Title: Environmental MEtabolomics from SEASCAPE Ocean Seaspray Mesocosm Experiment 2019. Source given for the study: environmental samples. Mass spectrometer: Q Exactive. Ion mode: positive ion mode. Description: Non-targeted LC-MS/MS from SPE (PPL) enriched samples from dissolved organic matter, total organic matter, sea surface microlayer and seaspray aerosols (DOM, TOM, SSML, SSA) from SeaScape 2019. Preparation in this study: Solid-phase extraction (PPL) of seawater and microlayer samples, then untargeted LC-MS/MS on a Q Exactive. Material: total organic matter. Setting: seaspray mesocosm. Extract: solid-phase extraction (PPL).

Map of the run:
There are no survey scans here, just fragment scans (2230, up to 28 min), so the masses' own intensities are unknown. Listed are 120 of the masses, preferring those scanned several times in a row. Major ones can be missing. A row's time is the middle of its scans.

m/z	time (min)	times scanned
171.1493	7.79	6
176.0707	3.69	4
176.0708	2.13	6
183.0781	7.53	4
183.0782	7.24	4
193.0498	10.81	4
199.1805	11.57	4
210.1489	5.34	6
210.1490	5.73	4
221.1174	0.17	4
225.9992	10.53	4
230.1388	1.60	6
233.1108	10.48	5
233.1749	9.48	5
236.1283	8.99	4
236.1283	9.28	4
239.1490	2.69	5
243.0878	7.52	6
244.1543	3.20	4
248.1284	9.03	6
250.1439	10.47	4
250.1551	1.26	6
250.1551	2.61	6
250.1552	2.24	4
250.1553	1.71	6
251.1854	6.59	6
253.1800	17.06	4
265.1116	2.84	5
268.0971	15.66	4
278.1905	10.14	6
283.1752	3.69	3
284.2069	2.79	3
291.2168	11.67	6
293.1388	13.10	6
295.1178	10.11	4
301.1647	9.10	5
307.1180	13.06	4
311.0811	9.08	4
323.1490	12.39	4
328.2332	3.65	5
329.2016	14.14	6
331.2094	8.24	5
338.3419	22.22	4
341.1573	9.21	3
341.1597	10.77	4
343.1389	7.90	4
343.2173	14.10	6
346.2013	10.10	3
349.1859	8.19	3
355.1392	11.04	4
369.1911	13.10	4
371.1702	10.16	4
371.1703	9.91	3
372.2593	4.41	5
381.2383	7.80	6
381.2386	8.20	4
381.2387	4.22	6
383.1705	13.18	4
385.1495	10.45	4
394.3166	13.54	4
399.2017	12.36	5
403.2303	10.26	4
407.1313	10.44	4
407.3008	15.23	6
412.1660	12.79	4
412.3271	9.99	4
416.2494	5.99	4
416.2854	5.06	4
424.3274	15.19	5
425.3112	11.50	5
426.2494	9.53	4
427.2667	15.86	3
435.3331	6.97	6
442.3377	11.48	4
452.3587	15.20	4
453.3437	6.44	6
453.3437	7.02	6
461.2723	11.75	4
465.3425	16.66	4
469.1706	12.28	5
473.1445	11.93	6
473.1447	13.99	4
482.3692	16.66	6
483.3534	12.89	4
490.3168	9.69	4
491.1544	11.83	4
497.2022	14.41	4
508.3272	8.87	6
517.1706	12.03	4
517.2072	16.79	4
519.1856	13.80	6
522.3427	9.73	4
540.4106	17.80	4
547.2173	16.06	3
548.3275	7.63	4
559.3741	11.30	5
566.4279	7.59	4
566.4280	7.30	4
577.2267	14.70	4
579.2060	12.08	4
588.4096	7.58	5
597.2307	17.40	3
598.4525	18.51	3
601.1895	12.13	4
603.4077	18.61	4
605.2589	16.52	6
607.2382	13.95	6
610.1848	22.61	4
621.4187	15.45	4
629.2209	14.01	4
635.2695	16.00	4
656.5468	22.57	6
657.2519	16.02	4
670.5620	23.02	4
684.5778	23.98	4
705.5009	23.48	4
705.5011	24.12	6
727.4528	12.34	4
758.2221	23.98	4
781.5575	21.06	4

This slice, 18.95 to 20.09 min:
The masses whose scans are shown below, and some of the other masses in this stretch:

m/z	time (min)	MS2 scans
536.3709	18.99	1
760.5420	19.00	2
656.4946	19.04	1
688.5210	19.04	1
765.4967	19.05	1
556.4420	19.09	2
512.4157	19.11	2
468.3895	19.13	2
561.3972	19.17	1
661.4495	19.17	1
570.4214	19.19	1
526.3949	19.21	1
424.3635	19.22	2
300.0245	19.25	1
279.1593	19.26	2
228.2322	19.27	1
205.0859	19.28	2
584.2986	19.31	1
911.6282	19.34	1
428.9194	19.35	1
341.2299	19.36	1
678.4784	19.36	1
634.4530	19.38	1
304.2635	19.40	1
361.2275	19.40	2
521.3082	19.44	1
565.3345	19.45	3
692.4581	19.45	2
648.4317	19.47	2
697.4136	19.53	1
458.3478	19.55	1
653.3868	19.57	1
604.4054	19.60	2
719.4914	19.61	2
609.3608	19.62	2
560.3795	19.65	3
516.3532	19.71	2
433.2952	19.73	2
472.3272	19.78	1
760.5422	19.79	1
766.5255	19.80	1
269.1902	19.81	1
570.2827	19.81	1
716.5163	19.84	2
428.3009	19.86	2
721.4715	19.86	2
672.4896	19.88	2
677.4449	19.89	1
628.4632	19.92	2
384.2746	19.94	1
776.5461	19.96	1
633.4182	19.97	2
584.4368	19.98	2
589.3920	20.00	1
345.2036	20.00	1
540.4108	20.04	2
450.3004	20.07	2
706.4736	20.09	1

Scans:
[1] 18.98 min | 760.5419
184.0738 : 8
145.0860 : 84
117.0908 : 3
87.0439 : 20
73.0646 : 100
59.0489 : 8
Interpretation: Low-mass fragments fit 145.0860 C7H13O3+, 87.0439 C4H7O2+, 73.0646 C4H9O+, 59.0489 C3H7O+.

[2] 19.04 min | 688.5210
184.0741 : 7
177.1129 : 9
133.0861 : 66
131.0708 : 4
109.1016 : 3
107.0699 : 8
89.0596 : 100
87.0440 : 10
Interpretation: Ion C34H74NO12+, likely [M+NH4]+ of C34H70O12; structure open. (p = 0.87). Likely class: Organooxygen compounds.
Peak formulas, by exact mass:
m/z 87.0440 C4H7O2+
m/z 89.0596 C4H9O2+
m/z 107.0699 C4H11O3+
m/z 133.0861 C6H13O3+
m/z 177.1129 C8H17O4+
Chance of each structure for C34H70O12 [M+NH4]+:
CCCCCCCCCCCCOCCOCCOCCOCCOCCOCCOCCOCCOCCOCCOCCO: 0.36
CCCCCCCCCCC(C)OCCOCCOCCOCCOCCOCCOCCOCCOCCOCCOCCO (in silico): 0.04
none of these: 0.60

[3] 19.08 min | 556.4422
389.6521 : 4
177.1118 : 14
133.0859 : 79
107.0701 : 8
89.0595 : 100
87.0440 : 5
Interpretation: [M+NH4]+ of C28H58O9; probably Octaethylene glycol monododecyl ether, CCCCCCCCCCCCOCCOCCOCCOCCOCCOCCOCCOCCO or a near isomer. (p = 0.70). Likely class: Organooxygen compounds.
Peak formulas, by exact mass:
m/z 87.0440 C4H7O2+
m/z 89.0595 C4H9O2+
m/z 107.0701 C4H11O3+
m/z 133.0859 C6H13O3+
m/z 177.1118 C8H17O4+

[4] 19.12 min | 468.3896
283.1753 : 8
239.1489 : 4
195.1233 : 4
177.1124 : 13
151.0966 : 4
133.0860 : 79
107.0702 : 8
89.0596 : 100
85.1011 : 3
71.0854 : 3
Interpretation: Ion C24H54NO7+, likely [M+NH4]+ of C24H50O7; structure open. (p = 0.83). Likely class: Organooxygen compounds.
Peak formulas, by exact mass:
m/z 107.0702 C4H11O3+
m/z 151.0966 C6H15O4+
m/z 239.1489 C10H23O6+
m/z 283.1753 C12H27O7+ loss of C12H27N
Chance of each structure for C24H50O7 [M+NH4]+:
Hexaethylene glycol monododecyl ether, CCCCCCCCCCCCOCCOCCOCCOCCOCCOCCO: 0.38
CCCCCCCCCCC(C)OCCOCCOCCOCCOCCOCCO (in silico): 0.05
none of these: 0.57

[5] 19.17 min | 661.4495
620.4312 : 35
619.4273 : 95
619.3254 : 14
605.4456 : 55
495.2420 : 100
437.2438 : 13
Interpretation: Composition C33H66NaO11+; not identified further. Another ion of the same compound would help confirm this.

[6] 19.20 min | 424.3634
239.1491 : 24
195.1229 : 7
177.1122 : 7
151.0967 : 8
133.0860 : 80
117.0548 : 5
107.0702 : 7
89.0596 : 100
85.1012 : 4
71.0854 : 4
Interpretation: [M+NH4]+ of C22H46O6; probably Laureth-5, CCCCCCCCCCCCOCCOCCOCCOCCOCCO or a near isomer. (p = 0.79). Likely class: Organooxygen compounds.
Peak formulas, by exact mass:
m/z 107.0702 C4H11O3+
m/z 117.0548 C5H9O3+
m/z 151.0967 C6H15O4+
m/z 195.1229 C8H19O5+
m/z 239.1491 C10H23O6+ loss of C12H27N

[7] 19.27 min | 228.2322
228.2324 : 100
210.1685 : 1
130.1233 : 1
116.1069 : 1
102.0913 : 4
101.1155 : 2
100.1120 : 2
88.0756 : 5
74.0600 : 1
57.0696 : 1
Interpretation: [M+H]+ of C14H29NO; probably Tetradecanamide, CCCCCCCCCCCCCC(N)=O or a near isomer. (p = 0.80). Likely class: Fatty Acyls.
Peak formulas, by exact mass:
m/z 57.0696 C4H9+ loss of C10H21NO
m/z 74.0600 C3H8NO+ loss of C11H22
m/z 88.0756 C4H10NO+ loss of C10H20
m/z 100.1120 C6H14N+ loss of C8H16O
m/z 102.0913 C5H12NO+ loss of C9H18
m/z 116.1069 C6H14NO+ loss of C8H16
m/z 130.1233 C7H16NO+ loss of C7H14
m/z 228.2324 C14H30NO+ (precursor)

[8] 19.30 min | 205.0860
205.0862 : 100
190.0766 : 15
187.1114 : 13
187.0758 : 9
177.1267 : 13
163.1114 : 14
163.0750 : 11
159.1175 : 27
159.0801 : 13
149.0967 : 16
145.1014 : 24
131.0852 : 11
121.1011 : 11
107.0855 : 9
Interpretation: Composition C12H13O3+; not identified further. (p = 0.99).
Peak formulas, by exact mass:
m/z 107.0855 C8H11+ loss of C4H2O3
m/z 121.1011 C9H13+ loss of C3O3
m/z 131.0852 C10H11+ loss of C2H2O3
m/z 149.0967 C10H13O+ loss of C2O2
m/z 159.0801 C11H11O+ loss of CH2O2
m/z 163.0750 C10H11O2+ loss of C2H2O
m/z 187.0758 C12H11O2+ loss of H2O
m/z 205.0862 C12H13O3+ (precursor)

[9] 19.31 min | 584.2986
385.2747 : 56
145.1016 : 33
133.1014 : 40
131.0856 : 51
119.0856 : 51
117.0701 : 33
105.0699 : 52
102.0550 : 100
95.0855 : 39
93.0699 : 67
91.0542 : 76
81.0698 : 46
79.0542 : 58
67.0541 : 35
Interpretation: Ion formula probably C29H47NO9P+. (p = 0.82).
Peak formulas, by exact mass:
m/z 67.0541 C5H7+
m/z 79.0542 C6H7+
m/z 81.0698 C6H9+
m/z 91.0542 C7H7+
m/z 93.0699 C7H9+
m/z 95.0855 C7H11+
m/z 102.0550 C4H8NO2+
m/z 105.0699 C8H9+
m/z 117.0701 C9H9+
m/z 119.0856 C9H11+
m/z 131.0856 C10H11+
m/z 133.1014 C10H13+
m/z 145.1016 C11H13+
m/z 385.2747 C25H37O3+ loss of C4H10NO6P

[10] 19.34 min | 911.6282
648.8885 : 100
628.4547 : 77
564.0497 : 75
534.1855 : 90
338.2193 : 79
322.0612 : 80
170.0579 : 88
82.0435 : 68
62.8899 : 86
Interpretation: Ion formula probably C45H92NaO16+. Another ion of the same compound would help confirm this.

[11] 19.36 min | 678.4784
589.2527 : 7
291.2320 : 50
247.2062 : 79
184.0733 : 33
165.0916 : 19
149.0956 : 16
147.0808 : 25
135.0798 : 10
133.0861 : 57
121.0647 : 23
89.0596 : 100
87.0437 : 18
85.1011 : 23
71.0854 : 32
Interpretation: Low-mass fragments fit 133.0861 C6H13O3+, 121.0647 C8H9O+, 89.0596 C4H9O2+, 87.0437 C4H7O2+, 85.1011 C6H13+, 71.0854 C5H11+.

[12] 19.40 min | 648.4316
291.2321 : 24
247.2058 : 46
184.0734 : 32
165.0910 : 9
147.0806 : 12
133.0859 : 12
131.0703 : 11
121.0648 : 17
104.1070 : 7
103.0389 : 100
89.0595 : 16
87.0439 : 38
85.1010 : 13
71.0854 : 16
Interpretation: Candidate ion formulas, none certain: C33H62NO11+, score 0.77. Under C33H62NO11+: fragment formulas: 291.2321 C19H31O2+, 247.2058 C17H27O+, 165.0910 C10H13O2+, 147.0806 C10H11O+, 133.0859 C6H13O3+, 131.0703 C6H11O3+, 121.0648 C8H9O+, 103.0389 C4H7O3+, 89.0595 C4H9O2+, 87.0439 C4H7O2+, 85.1010 C6H13+, 71.0854 C5H11+.

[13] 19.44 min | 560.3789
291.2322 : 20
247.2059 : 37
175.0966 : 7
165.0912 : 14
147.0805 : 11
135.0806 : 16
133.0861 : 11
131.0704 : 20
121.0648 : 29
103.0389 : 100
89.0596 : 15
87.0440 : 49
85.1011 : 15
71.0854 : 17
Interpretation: [M+NH4]+ of C29H50O9; a weak lead is CCCCCCCCCc1ccc(OCCOCCOCCOCCOCCOCCOCC(=O)O)cc1 or something close to it. (p = 0.52).
Peak formulas, by exact mass:
m/z 71.0854 C5H11+
m/z 85.1011 C6H13+
m/z 87.0440 C4H7O2+
m/z 89.0596 C4H9O2+
m/z 103.0389 C4H7O3+
m/z 121.0648 C8H9O+
m/z 131.0704 C6H11O3+
m/z 133.0861 C6H13O3+
m/z 135.0806 C9H11O+
m/z 147.0805 C10H11O+
m/z 165.0912 C10H13O2+
m/z 175.0966 C8H15O4+
m/z 247.2059 C17H27O+
m/z 291.2322 C19H31O2+
Chance of each structure for C29H50O9 [M+NH4]+:
CCCCCCCCCc1ccc(OCCOCCOCCOCCOCCOCCOCC(=O)O)cc1: 0.36
CCC(C)CCC(CC)c1ccc(OCCOCCOCCOCCOCCOCCOCC(=O)O)cc1: 0.08
none of these: 0.56

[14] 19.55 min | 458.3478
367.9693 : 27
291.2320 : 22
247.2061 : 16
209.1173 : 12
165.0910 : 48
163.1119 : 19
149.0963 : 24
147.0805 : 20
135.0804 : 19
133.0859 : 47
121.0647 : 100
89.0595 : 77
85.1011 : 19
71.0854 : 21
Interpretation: [M+NH4]+ of C25H44O6; a weak lead is CCCCCCCCCc1ccc(OCCOCCOCCOCCOCCO)cc1 or something close to it. (p = 0.51). Likely class: Benzene and substituted derivatives.
Peak formulas, by exact mass:
m/z 71.0854 C5H11+
m/z 85.1011 C6H13+
m/z 121.0647 C8H9O+
m/z 135.0804 C9H11O+
m/z 147.0805 C10H11O+
m/z 149.0963 C10H13O+
m/z 163.1119 C11H15O+
m/z 165.0910 C10H13O2+
m/z 209.1173 C12H17O3+
m/z 247.2061 C17H27O+
Chance of each structure for C25H44O6 [M+NH4]+:
CCCCCCCCCc1ccc(OCCOCCOCCOCCOCCO)cc1: 0.17
CCCCCCC(C)(C)c1ccc(OCCOCCOCCOCCOCCO)cc1: 0.13
none of these: 0.70

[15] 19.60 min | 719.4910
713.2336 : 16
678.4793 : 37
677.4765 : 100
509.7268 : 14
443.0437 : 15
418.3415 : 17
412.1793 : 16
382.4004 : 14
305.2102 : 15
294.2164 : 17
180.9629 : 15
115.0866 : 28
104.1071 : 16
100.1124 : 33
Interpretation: Ion formula probably C36H72NaO12+. Another ion of the same compound would help confirm this.

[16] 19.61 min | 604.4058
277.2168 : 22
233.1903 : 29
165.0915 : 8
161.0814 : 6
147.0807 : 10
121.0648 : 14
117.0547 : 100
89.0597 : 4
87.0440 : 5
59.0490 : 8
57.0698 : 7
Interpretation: Ion C31H58NO10+, likely [M+NH4]+ of C31H54O10; structure open. (p = 1.00). Likely class: Benzene and substituted derivatives.
Peak formulas, by exact mass:
m/z 57.0698 C4H9+
m/z 59.0490 C3H7O+
m/z 87.0440 C4H7O2+
m/z 89.0597 C4H9O2+
m/z 117.0547 C5H9O3+
m/z 121.0648 C8H9O+
m/z 147.0807 C10H11O+
m/z 161.0814 C7H13O4+
m/z 165.0915 C10H13O2+
m/z 233.1903 C16H25O+
m/z 277.2168 C18H29O2+
Chance of each structure for C31H54O10 [M+NH4]+:
COC(=O)COCCOCCOCCOCCOCCOCCOCCOc1ccc(C(C)(C)CC(C)(C)C)cc1 (in silico): 0.17
CCCCCCCCc1ccc(OCCOCCOCCOCCOCCOCCOCCOCC(=O)OC)cc1: 0.10
none of these: 0.73

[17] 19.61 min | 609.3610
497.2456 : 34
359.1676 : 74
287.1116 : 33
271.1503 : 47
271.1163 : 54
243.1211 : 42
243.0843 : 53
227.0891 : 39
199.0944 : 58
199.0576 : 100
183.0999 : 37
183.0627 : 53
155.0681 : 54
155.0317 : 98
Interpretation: Elutes with scan 16, and together they fit one molecule, C31H54O10, as [M+NH4]+ there and [M+Na]+ here. That would make the ion C31H54NaO10+.
Peak formulas, by exact mass:
m/z 155.0317 C5H8NaO4+
m/z 155.0681 C6H12NaO3+
m/z 183.0627 C7H12NaO4+
m/z 183.0999 C8H16NaO3+
m/z 199.0576 C7H12NaO5+
m/z 199.0944 C8H16NaO4+
m/z 227.0891 C9H16NaO5+
m/z 243.0843 C9H16NaO6+
m/z 243.1211 C10H20NaO5+
m/z 271.1163 C11H20NaO6+
m/z 359.1676 C15H28NaO8+
Chance of each structure for C31H54O10 [M+Na]+:
CCCCCCCCc1ccc(OCCOCCOCCOCCOCCOCCOCCOCC(=O)OC)cc1: 0.16
COC(=O)COCCOCCOCCOCCOCCOCCOCCOc1ccc(C(C)(C)CC(C)(C)C)cc1 (in silico): 0.07
none of these: 0.77

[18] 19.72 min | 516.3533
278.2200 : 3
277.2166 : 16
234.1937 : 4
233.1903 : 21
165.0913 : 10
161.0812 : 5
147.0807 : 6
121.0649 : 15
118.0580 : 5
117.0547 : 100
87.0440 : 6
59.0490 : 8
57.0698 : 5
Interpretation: Ion C27H50NO8+, likely [M+NH4]+ of C27H46O8; structure open. (p = 0.98). Likely class: Benzene and substituted derivatives.
Peak formulas, by exact mass:
m/z 57.0698 C4H9+
m/z 59.0490 C3H7O+
m/z 87.0440 C4H7O2+
m/z 117.0547 C5H9O3+
m/z 121.0649 C8H9O+
m/z 147.0807 C10H11O+
m/z 161.0812 C7H13O4+
m/z 165.0913 C10H13O2+
m/z 233.1903 C16H25O+
m/z 277.2166 C18H29O2+
Chance of each structure for C27H46O8 [M+NH4]+:
COC(=O)COCCOCCOCCOCCOCCOc1ccc(C(C)(C)CC(C)(C)C)cc1 (in silico): 0.23
none of these: 0.77

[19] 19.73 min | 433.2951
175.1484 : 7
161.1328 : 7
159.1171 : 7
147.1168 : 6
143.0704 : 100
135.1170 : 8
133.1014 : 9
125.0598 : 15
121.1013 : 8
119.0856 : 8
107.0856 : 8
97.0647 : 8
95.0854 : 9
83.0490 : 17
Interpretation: Composition C26H41O5+; not identified further. (p = 1.00).
Peak formulas, by exact mass:
m/z 83.0490 C5H7O+
m/z 95.0854 C7H11+
m/z 97.0647 C6H9O+
m/z 107.0856 C8H11+
m/z 119.0856 C9H11+
m/z 121.1013 C9H13+
m/z 125.0598 C7H9O2+
m/z 133.1014 C10H13+
m/z 135.1170 C10H15+
m/z 143.0704 C7H11O3+
m/z 147.1168 C11H15+
m/z 159.1171 C12H15+
m/z 161.1328 C12H17+
m/z 175.1484 C13H19+

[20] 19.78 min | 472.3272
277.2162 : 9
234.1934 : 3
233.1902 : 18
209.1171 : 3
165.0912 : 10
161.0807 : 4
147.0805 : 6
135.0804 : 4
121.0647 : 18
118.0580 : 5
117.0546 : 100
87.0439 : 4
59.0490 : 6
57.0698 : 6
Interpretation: Ion C25H46NO7+, likely [M+NH4]+ of C25H42O7; structure open. (p = 0.97). Likely class: Benzene and substituted derivatives.
Peak formulas, by exact mass:
m/z 57.0698 C4H9+
m/z 59.0490 C3H7O+
m/z 117.0546 C5H9O3+
m/z 121.0647 C8H9O+
m/z 135.0804 C9H11O+
m/z 147.0805 C10H11O+
m/z 161.0807 C7H13O4+
m/z 165.0912 C10H13O2+
m/z 233.1902 C16H25O+
m/z 277.2162 C18H29O2+ loss of C7H17NO5
Chance of each structure for C25H42O7 [M+NH4]+:
COC(=O)COCCOCCOCCOCCOc1ccc(C(C)(C)CC(C)(C)C)cc1 (in silico): 0.21
CCCCCCCCc1ccc(OCCOCCOCCOCCOCC(=O)OC)cc1: 0.04
none of these: 0.75

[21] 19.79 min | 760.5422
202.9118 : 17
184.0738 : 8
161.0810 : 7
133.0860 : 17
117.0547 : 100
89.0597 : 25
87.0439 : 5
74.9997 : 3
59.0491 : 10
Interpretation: [M+NH4]+ of C37H74O14; a weak lead is CCCCCCCCCCCCOCCOCCOCCOCCOCCOCCOCCOCCOCCOCCOCCOCC(=O)OC or something close to it. (p = 0.50). Likely class: Carboxylic acids and derivatives.
Peak formulas, by exact mass:
m/z 59.0491 C3H7O+
m/z 87.0439 C4H7O2+
m/z 89.0597 C4H9O2+
m/z 117.0547 C5H9O3+
m/z 133.0860 C6H13O3+
m/z 161.0810 C7H13O4+
Chance of each structure for C37H74O14 [M+NH4]+:
CCCCCCCCCCCCOCCOCCOCCOCCOCCOCCOCCOCCOCCOCCOCCOCC(=O)OC: 0.31
none of these: 0.69

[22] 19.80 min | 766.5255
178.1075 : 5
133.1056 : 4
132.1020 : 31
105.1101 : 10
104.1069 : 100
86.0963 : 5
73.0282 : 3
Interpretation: Low-mass fragments fit 132.1020 C6H14NO2+, 104.1069 C5H14NO+.

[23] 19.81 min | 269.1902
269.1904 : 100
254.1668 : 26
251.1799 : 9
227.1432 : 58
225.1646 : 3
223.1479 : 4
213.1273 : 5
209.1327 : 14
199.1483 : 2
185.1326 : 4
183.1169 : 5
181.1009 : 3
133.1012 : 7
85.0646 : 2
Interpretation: Composition C19H25O+; not identified further. (p = 1.00).
Peak formulas, by exact mass:
m/z 133.1012 C10H13+ loss of C9H12O
m/z 181.1009 C14H13+ loss of C5H12O
m/z 183.1169 C14H15+ loss of C5H10O
m/z 185.1326 C14H17+ loss of C5H8O
m/z 199.1483 C15H19+ loss of C4H6O
m/z 209.1327 C16H17+ loss of C3H8O
m/z 213.1273 C15H17O+ loss of C4H8
m/z 223.1479 C17H19+ loss of C2H6O
m/z 225.1646 C17H21+ loss of C2H4O
m/z 227.1432 C16H19O+ loss of C3H6
m/z 251.1799 C19H23+ loss of H2O
m/z 254.1668 C18H22O+•
m/z 269.1904 C19H25O+ (precursor)

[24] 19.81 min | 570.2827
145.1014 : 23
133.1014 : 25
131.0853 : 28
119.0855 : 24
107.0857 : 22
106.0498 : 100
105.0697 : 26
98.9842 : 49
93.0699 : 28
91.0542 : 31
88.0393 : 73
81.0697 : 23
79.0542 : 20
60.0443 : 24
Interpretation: Level 3: C28H44NO9P | [M+H]+ | LPS 22:6 or isomer. Class: lysophosphatidylserine.
Peak formulas, by exact mass:
m/z 91.0542 C7H7+
m/z 93.0699 C7H9+
m/z 98.9842 H4O4P+
m/z 105.0697 C8H9+
m/z 106.0498 C3H8NO3+
m/z 107.0857 C8H11+
m/z 119.0855 C9H11+
m/z 131.0853 C10H11+
m/z 133.1014 C10H13+
m/z 145.1014 C11H13+

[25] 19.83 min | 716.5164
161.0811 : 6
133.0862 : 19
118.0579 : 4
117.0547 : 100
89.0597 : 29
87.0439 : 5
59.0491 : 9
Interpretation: [M+NH4]+ of C35H70O13; a weak lead is CCCCCCCCCCCCOCCOCCOCCOCCOCCOCCOCCOCCOCCOCCOCC(=O)OC or something close to it. (p = 0.64). Likely class: Carboxylic acids and derivatives.
Peak formulas, by exact mass:
m/z 59.0491 C3H7O+
m/z 87.0439 C4H7O2+
m/z 89.0597 C4H9O2+
m/z 117.0547 C5H9O3+
m/z 133.0862 C6H13O3+
m/z 161.0811 C7H13O4+

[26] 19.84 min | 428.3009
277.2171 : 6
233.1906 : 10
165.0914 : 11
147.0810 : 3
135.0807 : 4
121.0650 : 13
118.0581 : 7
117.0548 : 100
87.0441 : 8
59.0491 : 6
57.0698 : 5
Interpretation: Ion C23H42NO6+, likely [M+NH4]+ of C23H38O6; structure open. (p = 0.97). Likely class: Benzene and substituted derivatives.
Peak formulas, by exact mass:
m/z 57.0698 C4H9+
m/z 59.0491 C3H7O+
m/z 87.0441 C4H7O2+
m/z 117.0548 C5H9O3+
m/z 121.0650 C8H9O+
m/z 135.0807 C9H11O+
m/z 165.0914 C10H13O2+
m/z 233.1906 C16H25O+ loss of C7H17NO5
m/z 277.2171 C18H29O2+ loss of C5H13NO4
Chance of each structure for C23H38O6 [M+NH4]+:
COC(=O)COCCOCCOCCOc1ccc(C(C)(C)CC(C)(C)C)cc1 (in silico): 0.20
CCCCCCCCc1ccc(OCCOCCOCCOCC(=O)OC)cc1: 0.04
none of these: 0.76

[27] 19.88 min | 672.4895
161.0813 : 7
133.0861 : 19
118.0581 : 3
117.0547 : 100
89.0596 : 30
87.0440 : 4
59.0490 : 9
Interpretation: [M+NH4]+ of C33H66O12; a weak lead is CCCCCCCCCCCCOCCOCCOCCOCCOCCOCCOCCOCCOCCOCC(=O)OC or something close to it. (p = 0.69). Likely class: Carboxylic acids and derivatives.
Peak formulas, by exact mass:
m/z 59.0490 C3H7O+
m/z 87.0440 C4H7O2+
m/z 89.0596 C4H9O2+
m/z 117.0547 C5H9O3+
m/z 133.0861 C6H13O3+
m/z 161.0813 C7H13O4+

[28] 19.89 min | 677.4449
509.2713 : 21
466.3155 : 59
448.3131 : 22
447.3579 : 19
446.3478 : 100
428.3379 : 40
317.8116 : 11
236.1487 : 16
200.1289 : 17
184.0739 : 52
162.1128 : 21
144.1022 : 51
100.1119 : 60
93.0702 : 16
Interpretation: Comes out with scan 27, and the two masses fit one molecule, C33H66O12, as [M+NH4]+ there and [M+Na]+ here. From this scan alone: Low-mass fragments fit 162.1128 C7H16NO3+, 144.1022 C7H14NO2+, 100.1119 C6H14N+, 93.0702 C7H9+.

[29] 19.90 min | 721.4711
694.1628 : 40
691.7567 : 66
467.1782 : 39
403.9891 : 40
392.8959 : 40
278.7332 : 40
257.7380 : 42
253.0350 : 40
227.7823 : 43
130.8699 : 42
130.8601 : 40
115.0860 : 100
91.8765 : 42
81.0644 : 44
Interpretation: Appears at about the same time as scan 25, and together they fit one molecule, C35H70O13, as [M+NH4]+ there and [M+Na]+ here. The ion is then C35H70NaO13+.

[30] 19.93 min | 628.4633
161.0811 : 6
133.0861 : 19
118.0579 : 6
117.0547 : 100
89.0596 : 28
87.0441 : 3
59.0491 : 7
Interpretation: [M+NH4]+ of C31H62O11; a weak lead is CCCCCCCCCCCCOCCOCCOCCOCCOCCOCCOCCOCCOCC(=O)OC or something close to it. (p = 0.67). Likely class: Carboxylic acids and derivatives.
Peak formulas, by exact mass:
m/z 59.0491 C3H7O+
m/z 89.0596 C4H9O2+
m/z 117.0547 C5H9O3+
m/z 133.0861 C6H13O3+
m/z 161.0811 C7H13O4+

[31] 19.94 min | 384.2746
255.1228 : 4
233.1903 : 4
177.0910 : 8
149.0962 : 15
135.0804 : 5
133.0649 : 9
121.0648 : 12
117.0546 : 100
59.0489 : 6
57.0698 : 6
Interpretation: Composition C21H38NO5+; not identified further. (p = 1.00). Likely class: Benzene and substituted derivatives.
Peak formulas, by exact mass:
m/z 57.0698 C4H9+
m/z 59.0489 C3H7O+
m/z 117.0546 C5H9O3+
m/z 121.0648 C8H9O+
m/z 133.0649 C9H9O+
m/z 135.0804 C9H11O+
m/z 149.0962 C10H13O+
m/z 177.0910 C11H13O2+
m/z 255.1228 C13H19O5+ loss of C8H19N

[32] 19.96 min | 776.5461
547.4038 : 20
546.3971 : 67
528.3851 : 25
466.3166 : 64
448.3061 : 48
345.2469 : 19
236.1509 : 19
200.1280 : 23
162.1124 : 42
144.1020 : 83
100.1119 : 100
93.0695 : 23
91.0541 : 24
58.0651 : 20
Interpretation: Low-mass fragments fit 162.1124 C7H16NO3+, 144.1020 C7H14NO2+, 100.1119 C6H14N+, 93.0695 C7H9+, 91.0541 C7H7+, 58.0651 C3H8N+.

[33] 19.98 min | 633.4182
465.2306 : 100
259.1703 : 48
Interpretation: Elutes with scan 30, and the two masses fit one molecule, C31H62O11, as [M+NH4]+ there and [M+Na]+ here. [M+Na]+ of C31H62O11; a weak lead is CCCCCCCCCCCCOCCOCCOCCOCCOCCOCCOCCOCCOCC(=O)OC or something close to it. (p = 0.61). Likely class: Carboxylic acids and derivatives. Another ion of the same compound would help confirm this.
Peak formulas, by exact mass:
m/z 465.2306 C19H38NaO11+ loss of C12H24

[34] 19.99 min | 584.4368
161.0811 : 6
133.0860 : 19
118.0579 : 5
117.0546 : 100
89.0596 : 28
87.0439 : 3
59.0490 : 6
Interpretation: [M+NH4]+ of C29H58O10; a weak lead is CCCCCCCCCCCCOCCOCCOCCOCCOCCOCCOCCOCC(=O)OC or something close to it. (p = 0.62). Likely class: Carboxylic acids and derivatives.
Peak formulas, by exact mass:
m/z 59.0490 C3H7O+
m/z 89.0596 C4H9O2+
m/z 117.0546 C5H9O3+
m/z 133.0860 C6H13O3+
m/z 161.0811 C7H13O4+

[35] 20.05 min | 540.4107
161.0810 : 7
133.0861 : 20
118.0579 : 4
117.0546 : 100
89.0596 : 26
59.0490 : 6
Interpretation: [M+NH4]+ of C27H54O9; probably CCCCCCCCCCCCOCCOCCOCCOCCOCCOCCOCC(=O)OC or a near isomer. (p = 0.76). Likely class: Carboxylic acids and derivatives.
Peak formulas, by exact mass:
m/z 59.0490 C3H7O+
m/z 89.0596 C4H9O2+
m/z 117.0546 C5H9O3+
m/z 133.0861 C6H13O3+
m/z 161.0810 C7H13O4+

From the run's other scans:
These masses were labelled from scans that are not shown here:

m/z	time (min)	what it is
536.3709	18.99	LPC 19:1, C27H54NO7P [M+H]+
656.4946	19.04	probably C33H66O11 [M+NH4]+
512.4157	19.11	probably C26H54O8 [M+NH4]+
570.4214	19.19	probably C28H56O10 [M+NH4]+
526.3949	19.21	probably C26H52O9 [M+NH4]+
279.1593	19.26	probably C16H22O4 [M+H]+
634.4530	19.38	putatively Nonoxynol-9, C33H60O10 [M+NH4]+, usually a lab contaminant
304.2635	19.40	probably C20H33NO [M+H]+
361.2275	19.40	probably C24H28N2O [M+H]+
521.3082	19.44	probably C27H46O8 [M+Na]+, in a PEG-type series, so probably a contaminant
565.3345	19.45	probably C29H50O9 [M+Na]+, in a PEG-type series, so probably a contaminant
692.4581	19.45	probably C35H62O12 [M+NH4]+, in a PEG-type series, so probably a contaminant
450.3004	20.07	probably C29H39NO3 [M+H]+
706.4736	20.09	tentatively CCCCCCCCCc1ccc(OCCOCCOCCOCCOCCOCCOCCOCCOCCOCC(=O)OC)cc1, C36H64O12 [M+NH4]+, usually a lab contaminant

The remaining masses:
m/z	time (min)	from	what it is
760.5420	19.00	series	likely a PEG-type polymer or detergent, in a series 44.026 Da apart in neutral mass
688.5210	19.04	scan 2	probably C34H70O12 [M+NH4]+
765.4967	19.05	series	likely a PEG-type polymer or detergent, in a series 44.026 Da apart in neutral mass
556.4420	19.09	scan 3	likely Octaethylene glycol monododecyl ether or an isomer, C28H58O9 [M+NH4]+, usually a lab contaminant
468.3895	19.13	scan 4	probably C24H50O7 [M+NH4]+
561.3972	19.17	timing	probably [M+Na]+ of the molecule that gives 556.4420 (likely Octaethylene glycol monododecyl ether or an isomer), usually a lab contaminant
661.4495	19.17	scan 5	probably C33H66NaO11+
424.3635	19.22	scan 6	likely Laureth-5 or an isomer, C22H46O6 [M+NH4]+, usually a lab contaminant
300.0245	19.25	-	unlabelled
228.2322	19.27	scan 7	likely Tetradecanamide or an isomer, C14H29NO [M+H]+, usually a lab contaminant
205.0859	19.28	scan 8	C12H13O3+
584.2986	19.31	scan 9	tentatively C29H47NO9P+
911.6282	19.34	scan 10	tentatively C45H92NaO16+
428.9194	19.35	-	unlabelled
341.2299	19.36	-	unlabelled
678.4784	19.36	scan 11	unlabelled
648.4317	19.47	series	likely a PEG-type polymer or detergent, in a series 44.026 Da apart in neutral mass
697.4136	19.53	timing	probably [M+Na]+ of the molecule that gives 692.4581 (C35H62O12), in a PEG-type series, so probably a contaminant
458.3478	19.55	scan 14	tentatively CCCCCCCCCc1ccc(OCCOCCOCCOCCOCCO)cc1 or an isomer, C25H44O6 [M+NH4]+, usually a lab contaminant
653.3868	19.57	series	likely a PEG-type polymer or detergent, in a series 44.026 Da apart in neutral mass
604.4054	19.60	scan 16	probably C31H54O10 [M+NH4]+, in a PEG-type series, so probably a contaminant
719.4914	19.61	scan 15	tentatively C36H72NaO12+
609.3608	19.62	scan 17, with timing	probably [M+Na]+ of the molecule that gives 604.4054 (C31H54O10), in a PEG-type series, so probably a contaminant
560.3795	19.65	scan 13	tentatively CCCCCCCCCc1ccc(OCCOCCOCCOCCOCCOCCOCC(=O)O)cc1 or an isomer, C29H50O9 [M+NH4]+, usually a lab contaminant
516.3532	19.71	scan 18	probably C27H46O8 [M+NH4]+, in a PEG-type series, so probably a contaminant
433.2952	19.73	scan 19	C26H41O5+
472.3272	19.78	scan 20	probably C25H42O7 [M+NH4]+, in a PEG-type series, so probably a contaminant
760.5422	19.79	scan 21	tentatively CCCCCCCCCCCCOCCOCCOCCOCCOCCOCCOCCOCCOCCOCCOCCOCC(=O)OC or an isomer, C37H74O14 [M+NH4]+, usually a lab contaminant
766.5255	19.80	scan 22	unlabelled
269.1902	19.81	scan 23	C19H25O+
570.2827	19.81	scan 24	tentatively LPS 22:6 or an isomer, C28H44NO9P [M+H]+
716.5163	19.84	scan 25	tentatively CCCCCCCCCCCCOCCOCCOCCOCCOCCOCCOCCOCCOCCOCCOCC(=O)OC or an isomer, C35H70O13 [M+NH4]+, usually a lab contaminant
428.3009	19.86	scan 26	probably C23H38O6 [M+NH4]+, in a PEG-type series, so probably a contaminant
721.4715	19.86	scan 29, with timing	probably [M+Na]+ of the molecule that gives 716.5163 (C35H70O13), usually a lab contaminant
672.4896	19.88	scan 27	tentatively CCCCCCCCCCCCOCCOCCOCCOCCOCCOCCOCCOCCOCCOCC(=O)OC or an isomer, C33H66O12 [M+NH4]+, usually a lab contaminant
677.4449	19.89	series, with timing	probably [M+Na]+ of the molecule that gives 672.4896 (C33H66O12), usually a lab contaminant
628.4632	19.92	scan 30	tentatively CCCCCCCCCCCCOCCOCCOCCOCCOCCOCCOCCOCCOCC(=O)OC or an isomer, C31H62O11 [M+NH4]+, usually a lab contaminant
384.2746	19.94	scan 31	C21H38NO5+, in a PEG-type series, so probably a contaminant
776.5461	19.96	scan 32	unlabelled
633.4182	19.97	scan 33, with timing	probably [M+Na]+ of the molecule that gives 628.4632 (C31H62O11), usually a lab contaminant
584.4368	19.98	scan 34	tentatively CCCCCCCCCCCCOCCOCCOCCOCCOCCOCCOCCOCC(=O)OC or an isomer, C29H58O10 [M+NH4]+, usually a lab contaminant
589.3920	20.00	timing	probably [M+Na]+ of the molecule that gives 584.4368 (tentatively CCCCCCCCCCCCOCCOCCOCCOCCOCCOCCOCCOCC(=O)OC or an isomer), usually a lab contaminant
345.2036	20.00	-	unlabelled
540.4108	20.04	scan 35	likely CCCCCCCCCCCCOCCOCCOCCOCCOCCOCCOCC(=O)OC or an isomer, C27H54O9 [M+NH4]+, usually a lab contaminant

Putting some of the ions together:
- At 19.09 min, 2 masses probably come from one molecule, likely Octaethylene glycol monododecyl ether or an isomer (C28H58O9), usually a lab contaminant: 556.4420 [M+NH4]+ and 561.3972 [M+Na]+.
- At 19.45 min, 2 masses probably come from one molecule, C35H62O12, in a PEG-type series, so probably a contaminant: 692.4581 [M+NH4]+ and 697.4136 [M+Na]+.
- At 19.60 min, 2 masses probably come from one molecule, C31H54O10, in a PEG-type series, so probably a contaminant: 604.4054 [M+NH4]+ and 609.3608 [M+Na]+.
- At 19.84 min, 2 masses probably come from one molecule, tentatively CCCCCCCCCCCCOCCOCCOCCOCCOCCOCCOCCOCCOCCOCCOCC(=O)OC or an isomer (C35H70O13), usually a lab contaminant: 716.5163 [M+NH4]+ and 721.4715 [M+Na]+.
- At 19.88 min, 2 masses probably come from one molecule, tentatively CCCCCCCCCCCCOCCOCCOCCOCCOCCOCCOCCOCCOCCOCC(=O)OC or an isomer (C33H66O12), usually a lab contaminant: 672.4896 [M+NH4]+ and 677.4449 [M+Na]+.
- At 19.92 min, 2 masses probably come from one molecule, tentatively CCCCCCCCCCCCOCCOCCOCCOCCOCCOCCOCCOCCOCC(=O)OC or an isomer (C31H62O11), usually a lab contaminant: 628.4632 [M+NH4]+ and 633.4182 [M+Na]+.
- At 19.98 min, 2 masses probably come from one molecule, tentatively CCCCCCCCCCCCOCCOCCOCCOCCOCCOCCOCCOCC(=O)OC or an isomer (C29H58O10), usually a lab contaminant: 584.4368 [M+NH4]+ and 589.3920 [M+Na]+.